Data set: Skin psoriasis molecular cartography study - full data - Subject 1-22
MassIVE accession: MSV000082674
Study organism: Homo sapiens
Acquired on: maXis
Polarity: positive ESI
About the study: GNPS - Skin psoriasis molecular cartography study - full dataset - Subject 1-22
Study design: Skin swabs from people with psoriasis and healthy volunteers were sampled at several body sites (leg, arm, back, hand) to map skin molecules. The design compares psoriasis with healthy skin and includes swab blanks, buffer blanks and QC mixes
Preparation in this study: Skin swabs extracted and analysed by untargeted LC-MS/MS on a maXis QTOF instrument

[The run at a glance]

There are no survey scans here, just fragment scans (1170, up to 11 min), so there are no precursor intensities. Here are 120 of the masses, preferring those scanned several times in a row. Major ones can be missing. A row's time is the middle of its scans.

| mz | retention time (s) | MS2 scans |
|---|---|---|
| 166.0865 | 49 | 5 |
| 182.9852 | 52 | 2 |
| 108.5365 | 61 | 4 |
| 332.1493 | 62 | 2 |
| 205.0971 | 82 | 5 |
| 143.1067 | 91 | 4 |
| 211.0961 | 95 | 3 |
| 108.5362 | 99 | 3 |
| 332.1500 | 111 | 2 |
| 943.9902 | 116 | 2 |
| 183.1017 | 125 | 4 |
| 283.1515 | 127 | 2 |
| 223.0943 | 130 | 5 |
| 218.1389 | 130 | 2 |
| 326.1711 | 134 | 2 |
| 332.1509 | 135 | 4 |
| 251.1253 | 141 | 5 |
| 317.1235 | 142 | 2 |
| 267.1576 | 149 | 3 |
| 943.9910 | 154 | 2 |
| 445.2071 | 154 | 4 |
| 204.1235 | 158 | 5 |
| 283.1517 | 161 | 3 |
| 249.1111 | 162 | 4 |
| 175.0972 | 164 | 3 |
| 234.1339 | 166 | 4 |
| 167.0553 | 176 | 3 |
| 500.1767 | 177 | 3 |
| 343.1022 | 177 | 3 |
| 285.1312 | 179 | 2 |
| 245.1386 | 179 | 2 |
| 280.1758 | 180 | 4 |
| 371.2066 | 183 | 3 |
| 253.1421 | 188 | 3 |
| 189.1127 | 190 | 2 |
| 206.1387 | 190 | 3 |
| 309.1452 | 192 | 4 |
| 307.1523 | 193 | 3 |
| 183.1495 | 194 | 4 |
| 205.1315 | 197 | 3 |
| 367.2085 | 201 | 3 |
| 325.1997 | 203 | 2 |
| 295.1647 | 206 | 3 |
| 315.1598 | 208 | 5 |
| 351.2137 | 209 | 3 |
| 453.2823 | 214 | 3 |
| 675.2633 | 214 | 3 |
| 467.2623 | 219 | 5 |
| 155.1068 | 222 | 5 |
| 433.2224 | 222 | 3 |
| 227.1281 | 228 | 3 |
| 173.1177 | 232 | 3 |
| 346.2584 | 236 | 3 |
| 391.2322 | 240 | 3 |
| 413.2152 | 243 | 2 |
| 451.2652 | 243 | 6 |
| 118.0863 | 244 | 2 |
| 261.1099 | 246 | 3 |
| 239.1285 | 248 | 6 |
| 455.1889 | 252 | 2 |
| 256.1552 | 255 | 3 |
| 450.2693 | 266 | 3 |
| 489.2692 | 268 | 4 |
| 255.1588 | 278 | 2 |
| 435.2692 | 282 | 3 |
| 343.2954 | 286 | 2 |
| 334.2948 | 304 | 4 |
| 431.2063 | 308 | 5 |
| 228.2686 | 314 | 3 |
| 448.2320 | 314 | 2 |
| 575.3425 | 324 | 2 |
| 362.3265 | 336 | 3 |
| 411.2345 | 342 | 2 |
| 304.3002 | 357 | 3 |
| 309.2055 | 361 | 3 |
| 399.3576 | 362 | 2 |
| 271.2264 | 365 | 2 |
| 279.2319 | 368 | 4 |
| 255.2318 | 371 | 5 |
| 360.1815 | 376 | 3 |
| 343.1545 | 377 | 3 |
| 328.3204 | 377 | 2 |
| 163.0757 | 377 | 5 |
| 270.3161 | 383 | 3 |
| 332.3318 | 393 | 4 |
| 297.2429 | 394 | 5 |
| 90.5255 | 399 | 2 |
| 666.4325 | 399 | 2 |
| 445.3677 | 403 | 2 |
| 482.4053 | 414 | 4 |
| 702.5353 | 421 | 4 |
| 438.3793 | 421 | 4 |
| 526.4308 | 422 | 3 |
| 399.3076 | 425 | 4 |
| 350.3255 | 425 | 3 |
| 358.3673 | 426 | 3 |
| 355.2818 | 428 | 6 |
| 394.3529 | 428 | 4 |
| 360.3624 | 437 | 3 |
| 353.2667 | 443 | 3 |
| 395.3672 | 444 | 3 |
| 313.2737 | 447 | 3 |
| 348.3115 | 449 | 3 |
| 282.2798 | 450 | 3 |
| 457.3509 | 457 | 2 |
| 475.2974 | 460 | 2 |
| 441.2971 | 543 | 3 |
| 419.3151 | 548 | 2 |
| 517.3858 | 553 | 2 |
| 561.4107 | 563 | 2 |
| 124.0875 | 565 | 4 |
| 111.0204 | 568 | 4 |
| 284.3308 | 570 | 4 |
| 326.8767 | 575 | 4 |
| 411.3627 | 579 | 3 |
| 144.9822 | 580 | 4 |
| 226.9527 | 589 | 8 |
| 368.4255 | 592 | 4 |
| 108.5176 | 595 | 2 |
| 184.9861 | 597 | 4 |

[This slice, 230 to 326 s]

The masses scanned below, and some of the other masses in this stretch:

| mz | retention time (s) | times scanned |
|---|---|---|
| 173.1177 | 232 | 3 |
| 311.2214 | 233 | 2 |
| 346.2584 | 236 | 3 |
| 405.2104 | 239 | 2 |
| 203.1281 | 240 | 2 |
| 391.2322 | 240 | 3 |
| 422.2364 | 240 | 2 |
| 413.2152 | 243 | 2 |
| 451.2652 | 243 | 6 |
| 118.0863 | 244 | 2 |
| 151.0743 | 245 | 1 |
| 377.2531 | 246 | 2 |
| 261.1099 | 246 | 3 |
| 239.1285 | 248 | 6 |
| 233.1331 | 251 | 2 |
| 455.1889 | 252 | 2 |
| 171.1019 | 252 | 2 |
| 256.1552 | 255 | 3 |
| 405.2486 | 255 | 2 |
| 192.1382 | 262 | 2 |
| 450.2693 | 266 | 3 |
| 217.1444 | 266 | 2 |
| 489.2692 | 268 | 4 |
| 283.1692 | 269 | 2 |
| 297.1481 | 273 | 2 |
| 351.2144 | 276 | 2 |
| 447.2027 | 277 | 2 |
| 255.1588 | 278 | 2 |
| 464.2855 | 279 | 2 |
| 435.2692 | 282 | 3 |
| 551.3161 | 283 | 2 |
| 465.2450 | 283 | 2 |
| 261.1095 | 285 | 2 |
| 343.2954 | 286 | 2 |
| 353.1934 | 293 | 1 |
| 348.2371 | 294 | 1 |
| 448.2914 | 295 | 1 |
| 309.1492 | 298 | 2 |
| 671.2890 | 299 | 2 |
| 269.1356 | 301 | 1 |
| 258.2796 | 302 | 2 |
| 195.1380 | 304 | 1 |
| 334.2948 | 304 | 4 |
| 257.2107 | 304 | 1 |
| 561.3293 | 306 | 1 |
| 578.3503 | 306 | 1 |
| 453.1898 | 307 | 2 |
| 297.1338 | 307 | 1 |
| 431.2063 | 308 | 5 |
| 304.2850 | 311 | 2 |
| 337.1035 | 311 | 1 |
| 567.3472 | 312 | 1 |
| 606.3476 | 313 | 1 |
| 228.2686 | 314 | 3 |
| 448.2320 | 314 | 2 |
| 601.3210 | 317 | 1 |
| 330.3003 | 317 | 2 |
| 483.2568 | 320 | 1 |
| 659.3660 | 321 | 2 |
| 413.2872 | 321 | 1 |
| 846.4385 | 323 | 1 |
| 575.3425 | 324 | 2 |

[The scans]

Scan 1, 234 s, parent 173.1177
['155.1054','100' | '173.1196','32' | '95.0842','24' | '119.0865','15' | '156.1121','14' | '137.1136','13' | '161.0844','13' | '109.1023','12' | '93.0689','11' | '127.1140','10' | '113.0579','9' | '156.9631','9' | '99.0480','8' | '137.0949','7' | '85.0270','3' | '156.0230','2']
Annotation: Ion C9H17O3+, likely [M+H]+ of C9H16O3; structure open. Confidence 0.95.
Structure candidates for C9H16O3 [M+H]+, most likely first:
- 4-oxononanoic acid, CCCCCC(=O)CCC(=O)O, p=20%
- 6-(2-hydroxybutyl)oxan-2-one, CCC(O)CC1CCCC(=O)O1, p=6%
- something else, p=74%
Annotated peaks:
- 93.0689 C7H9+
- 95.0842 C7H11+ (loss of C2H6O3)
- 109.1023 C8H13+ (loss of CH2O2 + H2O)
- 119.0865 C9H11+ (loss of 3 H2O)
- 137.0949 C9H13O+ (loss of 2 H2O)
- 155.1054 C9H15O2+ (loss of H2O)

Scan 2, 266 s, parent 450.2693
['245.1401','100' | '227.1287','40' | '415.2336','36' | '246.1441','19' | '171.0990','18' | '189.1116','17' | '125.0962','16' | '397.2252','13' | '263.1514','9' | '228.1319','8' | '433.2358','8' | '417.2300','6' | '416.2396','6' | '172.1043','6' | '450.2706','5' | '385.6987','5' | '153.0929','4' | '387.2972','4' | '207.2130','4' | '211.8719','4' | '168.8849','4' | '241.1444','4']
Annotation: Ion formula C21H40NO9+; adduct and structure open. Confidence 0.97.
Annotated peaks:
- 125.0962 C8H13O+
- 189.1116 C9H17O4+
- 227.1287 C12H19O4+
- 245.1401 C15H19NO2+•
- 415.2336 C21H35O8+ (loss of H2O + NH3)
- 450.2706 C21H40NO9+ (precursor)

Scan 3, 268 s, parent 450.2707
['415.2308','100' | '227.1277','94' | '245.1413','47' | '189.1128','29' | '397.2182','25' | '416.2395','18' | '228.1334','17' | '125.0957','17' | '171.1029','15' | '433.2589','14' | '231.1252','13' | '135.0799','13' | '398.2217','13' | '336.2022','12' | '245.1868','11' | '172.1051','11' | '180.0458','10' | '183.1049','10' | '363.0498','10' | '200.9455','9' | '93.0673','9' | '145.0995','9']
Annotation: Ion formula C21H40NO9+; adduct and structure open. Confidence 1.00.
Annotated peaks:
- 125.0957 C8H13O+
- 135.0799 C9H11O+
- 171.1029 C12H13N+•
- 189.1128 C9H17O4+
- 227.1277 C12H19O4+
- 231.1252 C14H17NO2+•
- 245.1413 C15H19NO2+•
- 336.2022 C15H30NO7+
- 415.2308 C21H35O8+ (loss of H2O + NH3)
- 416.2395 C21H36O8+•

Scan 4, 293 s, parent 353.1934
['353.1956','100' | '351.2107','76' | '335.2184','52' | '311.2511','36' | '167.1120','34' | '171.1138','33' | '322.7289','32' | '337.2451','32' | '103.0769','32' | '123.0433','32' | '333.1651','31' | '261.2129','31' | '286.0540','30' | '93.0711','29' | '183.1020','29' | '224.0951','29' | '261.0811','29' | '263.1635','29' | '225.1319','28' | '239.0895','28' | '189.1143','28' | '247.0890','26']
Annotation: Tentative composition C17H30NaO6+. This ion alone may not settle the call. Much of the strong signal is not assigned to this ion.

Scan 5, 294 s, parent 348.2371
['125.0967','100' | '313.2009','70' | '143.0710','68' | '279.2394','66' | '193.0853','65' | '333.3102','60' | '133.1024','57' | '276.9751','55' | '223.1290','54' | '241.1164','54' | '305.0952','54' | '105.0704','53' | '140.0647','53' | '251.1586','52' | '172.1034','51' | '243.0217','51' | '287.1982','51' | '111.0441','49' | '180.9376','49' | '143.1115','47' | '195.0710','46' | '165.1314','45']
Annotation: Precursor loses H2O + NH3 to 313.2009. Low-mass fragments fit 125.0967 C8H13O+, 105.0704 C8H9+.

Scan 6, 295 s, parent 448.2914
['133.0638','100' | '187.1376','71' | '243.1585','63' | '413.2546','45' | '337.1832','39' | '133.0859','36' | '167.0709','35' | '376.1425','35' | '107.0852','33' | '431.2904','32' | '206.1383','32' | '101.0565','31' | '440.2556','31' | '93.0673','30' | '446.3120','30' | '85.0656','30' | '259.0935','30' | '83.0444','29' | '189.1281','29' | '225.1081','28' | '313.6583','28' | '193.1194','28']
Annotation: Precursor loses H2O + NH3 to 413.2546. Low-mass fragments fit 107.0852 C8H11+, 85.0656 C5H9O+.

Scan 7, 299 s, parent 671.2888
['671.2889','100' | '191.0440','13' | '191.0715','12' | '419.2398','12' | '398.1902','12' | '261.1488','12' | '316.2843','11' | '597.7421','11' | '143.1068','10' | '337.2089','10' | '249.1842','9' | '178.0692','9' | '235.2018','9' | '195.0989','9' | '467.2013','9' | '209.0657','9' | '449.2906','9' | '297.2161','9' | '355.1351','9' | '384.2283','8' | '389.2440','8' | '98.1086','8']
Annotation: Ion C30H48NaO15+, likely [M+Na]+ of C30H48O15; structure open. This ion alone may not settle the call. Confidence 0.86.
Annotated peaks:
- 143.1068 C8H15O2+
- 191.0715 C11H11O3+
- 195.0989 C9H16NaO3+
- 209.0657 C7H13O7+
- 235.2018 C14H28NaO+
- 261.1488 C16H21O3+
- 384.2283 C22H33NaO4+•
- 389.2440 C27H33O2+
- 449.2906 C26H41O6+
- 671.2889 C30H48NaO15+ (precursor)

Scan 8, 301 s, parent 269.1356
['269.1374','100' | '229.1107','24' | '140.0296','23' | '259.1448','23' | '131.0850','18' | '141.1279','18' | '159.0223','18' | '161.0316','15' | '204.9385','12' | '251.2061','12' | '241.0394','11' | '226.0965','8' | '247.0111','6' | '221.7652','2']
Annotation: Ion formula C12H22NaO5+; adduct and structure open. This ion alone may not settle the call.

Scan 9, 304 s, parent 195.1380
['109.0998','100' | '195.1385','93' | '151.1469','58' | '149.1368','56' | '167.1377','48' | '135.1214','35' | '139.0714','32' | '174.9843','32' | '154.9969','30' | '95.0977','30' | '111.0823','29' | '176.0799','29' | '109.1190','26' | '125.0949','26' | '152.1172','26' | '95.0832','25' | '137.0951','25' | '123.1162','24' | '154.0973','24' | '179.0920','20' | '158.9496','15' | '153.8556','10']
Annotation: Ion formula C12H19O2+; adduct and structure open. Much of the strong signal is not assigned to this ion.

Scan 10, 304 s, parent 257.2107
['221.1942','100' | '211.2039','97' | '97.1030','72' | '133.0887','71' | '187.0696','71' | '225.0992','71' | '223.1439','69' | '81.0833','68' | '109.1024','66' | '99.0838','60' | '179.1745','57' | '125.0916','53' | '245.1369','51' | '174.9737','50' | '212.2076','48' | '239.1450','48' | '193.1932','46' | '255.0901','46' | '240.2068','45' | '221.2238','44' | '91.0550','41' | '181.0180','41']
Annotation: Ion formula C15H29O3+; adduct and structure open. Much of the strong signal is not assigned to this ion.

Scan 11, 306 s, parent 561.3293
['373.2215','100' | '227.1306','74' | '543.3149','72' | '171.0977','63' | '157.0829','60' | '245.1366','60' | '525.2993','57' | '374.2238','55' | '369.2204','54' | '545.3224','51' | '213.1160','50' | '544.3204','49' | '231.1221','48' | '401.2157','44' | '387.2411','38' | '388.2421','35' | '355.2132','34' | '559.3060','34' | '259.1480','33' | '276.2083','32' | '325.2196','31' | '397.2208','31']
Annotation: Tentative composition C28H49O11+. This scan alone may not settle the call.

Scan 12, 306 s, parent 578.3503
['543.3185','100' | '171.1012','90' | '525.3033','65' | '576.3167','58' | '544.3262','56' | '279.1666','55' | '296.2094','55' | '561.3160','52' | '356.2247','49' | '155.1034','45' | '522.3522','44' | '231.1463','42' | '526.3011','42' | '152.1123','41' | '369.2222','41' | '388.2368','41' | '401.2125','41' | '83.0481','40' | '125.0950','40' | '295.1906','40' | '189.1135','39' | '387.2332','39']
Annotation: Tentative composition C28H52NO11+. This scan alone may not settle the call.

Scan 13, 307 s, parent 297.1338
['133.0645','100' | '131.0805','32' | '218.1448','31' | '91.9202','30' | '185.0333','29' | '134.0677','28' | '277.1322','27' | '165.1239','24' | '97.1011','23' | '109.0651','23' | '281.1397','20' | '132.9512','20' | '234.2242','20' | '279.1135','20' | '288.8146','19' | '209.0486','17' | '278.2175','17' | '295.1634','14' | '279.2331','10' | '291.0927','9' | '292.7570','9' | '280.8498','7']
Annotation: Low-mass fragments fit 131.0805 C5H11N2O2+, 97.1011 C7H13+.

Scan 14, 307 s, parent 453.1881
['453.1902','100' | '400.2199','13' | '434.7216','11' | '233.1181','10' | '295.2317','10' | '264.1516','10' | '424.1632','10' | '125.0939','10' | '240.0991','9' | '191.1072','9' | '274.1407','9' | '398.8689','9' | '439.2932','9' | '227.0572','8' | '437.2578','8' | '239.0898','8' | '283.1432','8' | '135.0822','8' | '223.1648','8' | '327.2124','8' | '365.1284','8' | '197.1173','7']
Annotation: Tentative composition C24H30NaO7+. This ion alone may not settle the call.

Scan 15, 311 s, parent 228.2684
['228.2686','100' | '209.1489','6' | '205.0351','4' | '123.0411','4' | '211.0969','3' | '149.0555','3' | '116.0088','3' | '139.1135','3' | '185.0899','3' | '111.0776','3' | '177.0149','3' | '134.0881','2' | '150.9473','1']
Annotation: Tentative composition C15H34N+.

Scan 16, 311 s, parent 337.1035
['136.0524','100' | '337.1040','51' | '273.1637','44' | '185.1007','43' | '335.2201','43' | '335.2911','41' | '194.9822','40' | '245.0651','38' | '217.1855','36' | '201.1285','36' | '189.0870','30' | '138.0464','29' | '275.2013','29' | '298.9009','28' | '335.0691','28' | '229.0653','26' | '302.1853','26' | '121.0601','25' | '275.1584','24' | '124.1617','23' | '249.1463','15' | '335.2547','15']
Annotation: Tentative composition C18H18NaO5+. This ion alone may not settle the call. Much of the strong signal is not assigned to this ion.

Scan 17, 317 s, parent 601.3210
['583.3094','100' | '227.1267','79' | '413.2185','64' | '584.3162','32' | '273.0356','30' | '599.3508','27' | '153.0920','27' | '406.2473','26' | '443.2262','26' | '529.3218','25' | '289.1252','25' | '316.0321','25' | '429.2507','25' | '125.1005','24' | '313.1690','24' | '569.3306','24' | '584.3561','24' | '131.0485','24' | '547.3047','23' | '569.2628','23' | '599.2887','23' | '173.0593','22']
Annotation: Ranked ion formulas (unconfirmed): C28H50NaO12+, score 0.09. Precursor loses H2O to 583.3094. Low-mass fragments fit 153.0920 C9H13O2+.

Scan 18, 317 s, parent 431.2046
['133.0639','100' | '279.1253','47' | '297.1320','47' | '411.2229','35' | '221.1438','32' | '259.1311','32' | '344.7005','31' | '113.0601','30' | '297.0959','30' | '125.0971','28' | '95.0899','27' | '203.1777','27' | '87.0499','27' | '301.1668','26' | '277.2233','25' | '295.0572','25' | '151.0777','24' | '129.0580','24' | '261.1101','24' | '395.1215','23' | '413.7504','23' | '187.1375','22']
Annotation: Tentative composition C24H31O7+. This scan alone may not settle the call. Much of the strong signal is not assigned to this ion.

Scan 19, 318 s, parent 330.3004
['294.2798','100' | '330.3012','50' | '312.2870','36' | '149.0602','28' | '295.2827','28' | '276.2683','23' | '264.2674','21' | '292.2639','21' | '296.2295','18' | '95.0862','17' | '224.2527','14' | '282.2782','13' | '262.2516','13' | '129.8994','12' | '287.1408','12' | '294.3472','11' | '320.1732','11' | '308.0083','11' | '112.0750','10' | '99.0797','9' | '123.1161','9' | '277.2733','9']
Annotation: Ion formula C19H40NO3+; adduct and structure open. Confidence 0.97.
Annotated peaks:
- 95.0862 C7H11+
- 99.0797 C6H11O+
- 112.0750 C6H10NO+
- 123.1161 C9H15+
- 262.2516 C18H32N+
- 264.2674 C18H34N+
- 276.2683 C19H34N+ (loss of 3 H2O)
- 282.2782 C18H36NO+ (loss of CH4O2)
- 294.2798 C19H36NO+ (loss of 2 H2O)
- 312.2870 C19H38NO2+ (loss of H2O)
- 330.3012 C19H40NO3+ (precursor)

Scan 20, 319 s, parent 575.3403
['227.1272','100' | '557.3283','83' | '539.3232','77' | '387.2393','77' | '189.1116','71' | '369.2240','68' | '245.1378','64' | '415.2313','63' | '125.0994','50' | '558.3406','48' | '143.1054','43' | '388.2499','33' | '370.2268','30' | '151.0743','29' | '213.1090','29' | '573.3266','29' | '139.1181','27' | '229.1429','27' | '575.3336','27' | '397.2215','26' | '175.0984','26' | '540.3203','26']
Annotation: Ion C29H51O11+, likely [M+H]+ of C29H50O11; structure open. This scan alone may not settle the call. Confidence 0.76.
Annotated peaks:
- 143.1054 C8H15O2+
- 151.0743 C9H11O2+
- 189.1116 C9H17O4+
- 227.1272 C12H19O4+
- 229.1429 C12H21O4+
- 245.1378 C12H21O5+
- 369.2240 C20H33O6+
- 387.2393 C20H35O7+
- 397.2215 C21H33O7+
- 415.2313 C21H35O8+
- 539.3232 C29H47O9+ (loss of 2 H2O)
- 557.3283 C29H49O10+ (loss of H2O)
- 558.3406 C29H50O10+•

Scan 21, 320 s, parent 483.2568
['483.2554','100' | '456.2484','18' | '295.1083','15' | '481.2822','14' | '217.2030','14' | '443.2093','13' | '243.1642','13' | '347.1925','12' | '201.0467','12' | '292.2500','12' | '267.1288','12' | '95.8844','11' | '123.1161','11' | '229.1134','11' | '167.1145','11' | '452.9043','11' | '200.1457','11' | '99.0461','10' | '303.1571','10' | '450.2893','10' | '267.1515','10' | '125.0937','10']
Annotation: Tentative composition C23H40NaO9+. This ion alone may not settle the call. Much of the strong signal is not assigned to this ion.

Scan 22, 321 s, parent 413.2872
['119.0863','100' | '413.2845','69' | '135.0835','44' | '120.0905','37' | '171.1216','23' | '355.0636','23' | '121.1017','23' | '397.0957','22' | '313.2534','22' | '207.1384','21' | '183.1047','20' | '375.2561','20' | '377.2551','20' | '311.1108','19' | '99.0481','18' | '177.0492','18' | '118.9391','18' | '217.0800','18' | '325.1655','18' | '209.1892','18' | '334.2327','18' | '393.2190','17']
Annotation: Low-mass fragments fit 121.1017 C9H13+, 119.0863 C9H11+.

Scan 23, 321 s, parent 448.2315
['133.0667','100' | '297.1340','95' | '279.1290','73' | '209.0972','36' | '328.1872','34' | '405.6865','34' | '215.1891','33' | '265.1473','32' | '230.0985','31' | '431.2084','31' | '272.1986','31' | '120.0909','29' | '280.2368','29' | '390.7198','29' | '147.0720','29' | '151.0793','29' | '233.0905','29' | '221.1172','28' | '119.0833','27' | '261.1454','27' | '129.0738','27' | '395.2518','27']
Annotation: Tentative composition C24H34NO7+. This ion alone may not settle the call.

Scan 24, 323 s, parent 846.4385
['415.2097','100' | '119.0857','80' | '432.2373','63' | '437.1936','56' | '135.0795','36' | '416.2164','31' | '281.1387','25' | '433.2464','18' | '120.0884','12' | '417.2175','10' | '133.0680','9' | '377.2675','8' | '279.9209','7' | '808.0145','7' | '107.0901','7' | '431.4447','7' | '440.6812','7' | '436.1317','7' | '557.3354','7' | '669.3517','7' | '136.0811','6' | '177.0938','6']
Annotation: Tentative composition C48H64NO12+. This ion alone may not settle the call. Confidence 0.68.
Annotated peaks:
- 119.0857 C9H11+
- 135.0795 C9H11O+
- 281.1387 C15H21O5+
- 377.2675 C23H37O4+
- 415.2097 C24H31O6+
- 416.2164 C24H32O6+•
- 432.2373 C24H34NO6+
- 433.2464 C24H35NO6+•
- 436.1317 C31H18NO2+
- 437.1936 C26H29O6+

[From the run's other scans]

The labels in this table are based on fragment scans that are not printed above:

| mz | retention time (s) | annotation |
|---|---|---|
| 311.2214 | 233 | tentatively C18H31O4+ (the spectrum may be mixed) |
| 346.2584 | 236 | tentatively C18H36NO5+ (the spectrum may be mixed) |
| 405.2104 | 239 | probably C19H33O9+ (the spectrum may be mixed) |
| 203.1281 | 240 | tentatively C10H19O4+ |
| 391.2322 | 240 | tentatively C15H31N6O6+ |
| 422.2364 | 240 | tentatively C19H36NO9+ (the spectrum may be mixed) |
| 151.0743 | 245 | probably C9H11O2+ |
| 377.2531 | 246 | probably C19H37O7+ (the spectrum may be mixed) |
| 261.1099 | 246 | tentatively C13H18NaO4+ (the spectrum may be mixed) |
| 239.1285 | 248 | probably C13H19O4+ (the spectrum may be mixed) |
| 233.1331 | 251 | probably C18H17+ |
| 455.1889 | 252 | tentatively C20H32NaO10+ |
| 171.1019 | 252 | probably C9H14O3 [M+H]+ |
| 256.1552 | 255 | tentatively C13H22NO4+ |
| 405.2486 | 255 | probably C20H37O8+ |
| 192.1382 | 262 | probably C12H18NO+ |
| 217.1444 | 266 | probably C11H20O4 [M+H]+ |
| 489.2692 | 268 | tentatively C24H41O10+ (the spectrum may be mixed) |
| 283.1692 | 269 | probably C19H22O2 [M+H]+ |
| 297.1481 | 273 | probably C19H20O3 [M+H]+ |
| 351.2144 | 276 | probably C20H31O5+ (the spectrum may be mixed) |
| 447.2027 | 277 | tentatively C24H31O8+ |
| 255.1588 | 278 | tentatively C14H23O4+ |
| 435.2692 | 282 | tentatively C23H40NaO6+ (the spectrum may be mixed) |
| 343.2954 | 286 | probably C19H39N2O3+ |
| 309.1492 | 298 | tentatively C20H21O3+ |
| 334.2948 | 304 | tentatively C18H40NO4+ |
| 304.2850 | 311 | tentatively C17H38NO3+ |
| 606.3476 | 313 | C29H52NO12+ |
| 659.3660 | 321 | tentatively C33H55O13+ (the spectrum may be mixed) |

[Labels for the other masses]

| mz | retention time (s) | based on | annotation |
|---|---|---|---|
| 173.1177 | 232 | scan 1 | probably C9H16O3 [M+H]+ |
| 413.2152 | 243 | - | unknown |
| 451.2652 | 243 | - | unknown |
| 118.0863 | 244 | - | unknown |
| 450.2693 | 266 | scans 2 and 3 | C21H40NO9+ |
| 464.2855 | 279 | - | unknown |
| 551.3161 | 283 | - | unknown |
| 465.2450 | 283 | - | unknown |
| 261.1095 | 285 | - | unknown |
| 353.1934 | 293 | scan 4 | tentatively C17H30NaO6+ (the spectrum may be mixed) |
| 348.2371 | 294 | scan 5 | unknown |
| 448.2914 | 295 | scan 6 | unknown |
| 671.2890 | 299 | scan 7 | probably C30H48O15 [M+Na]+ |
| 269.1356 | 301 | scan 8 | probably C12H22NaO5+ |
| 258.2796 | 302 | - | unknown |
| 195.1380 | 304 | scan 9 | probably C12H19O2+ (the spectrum may be mixed) |
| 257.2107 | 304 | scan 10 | probably C15H29O3+ (the spectrum may be mixed) |
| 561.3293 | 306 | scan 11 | tentatively C28H49O11+ |
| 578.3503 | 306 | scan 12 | tentatively C28H52NO11+ |
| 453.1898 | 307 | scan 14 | tentatively C24H30NaO7+ |
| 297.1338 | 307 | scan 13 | unknown |
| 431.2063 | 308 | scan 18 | tentatively C24H31O7+ (the spectrum may be mixed) |
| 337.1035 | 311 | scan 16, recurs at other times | tentatively C18H18NaO5+ (the spectrum may be mixed) (perhaps background, or a peak's tail) |
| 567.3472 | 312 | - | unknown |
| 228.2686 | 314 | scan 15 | tentatively C15H34N+ |
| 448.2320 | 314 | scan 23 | tentatively C24H34NO7+ |
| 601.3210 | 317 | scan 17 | unknown |
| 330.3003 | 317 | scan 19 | C19H40NO3+ |
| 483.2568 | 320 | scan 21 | tentatively C23H40NaO9+ (the spectrum may be mixed) |
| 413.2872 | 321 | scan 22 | unknown |
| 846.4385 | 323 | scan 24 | tentatively C48H64NO12+ |
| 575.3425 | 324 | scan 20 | probably C29H50O11 [M+H]+ |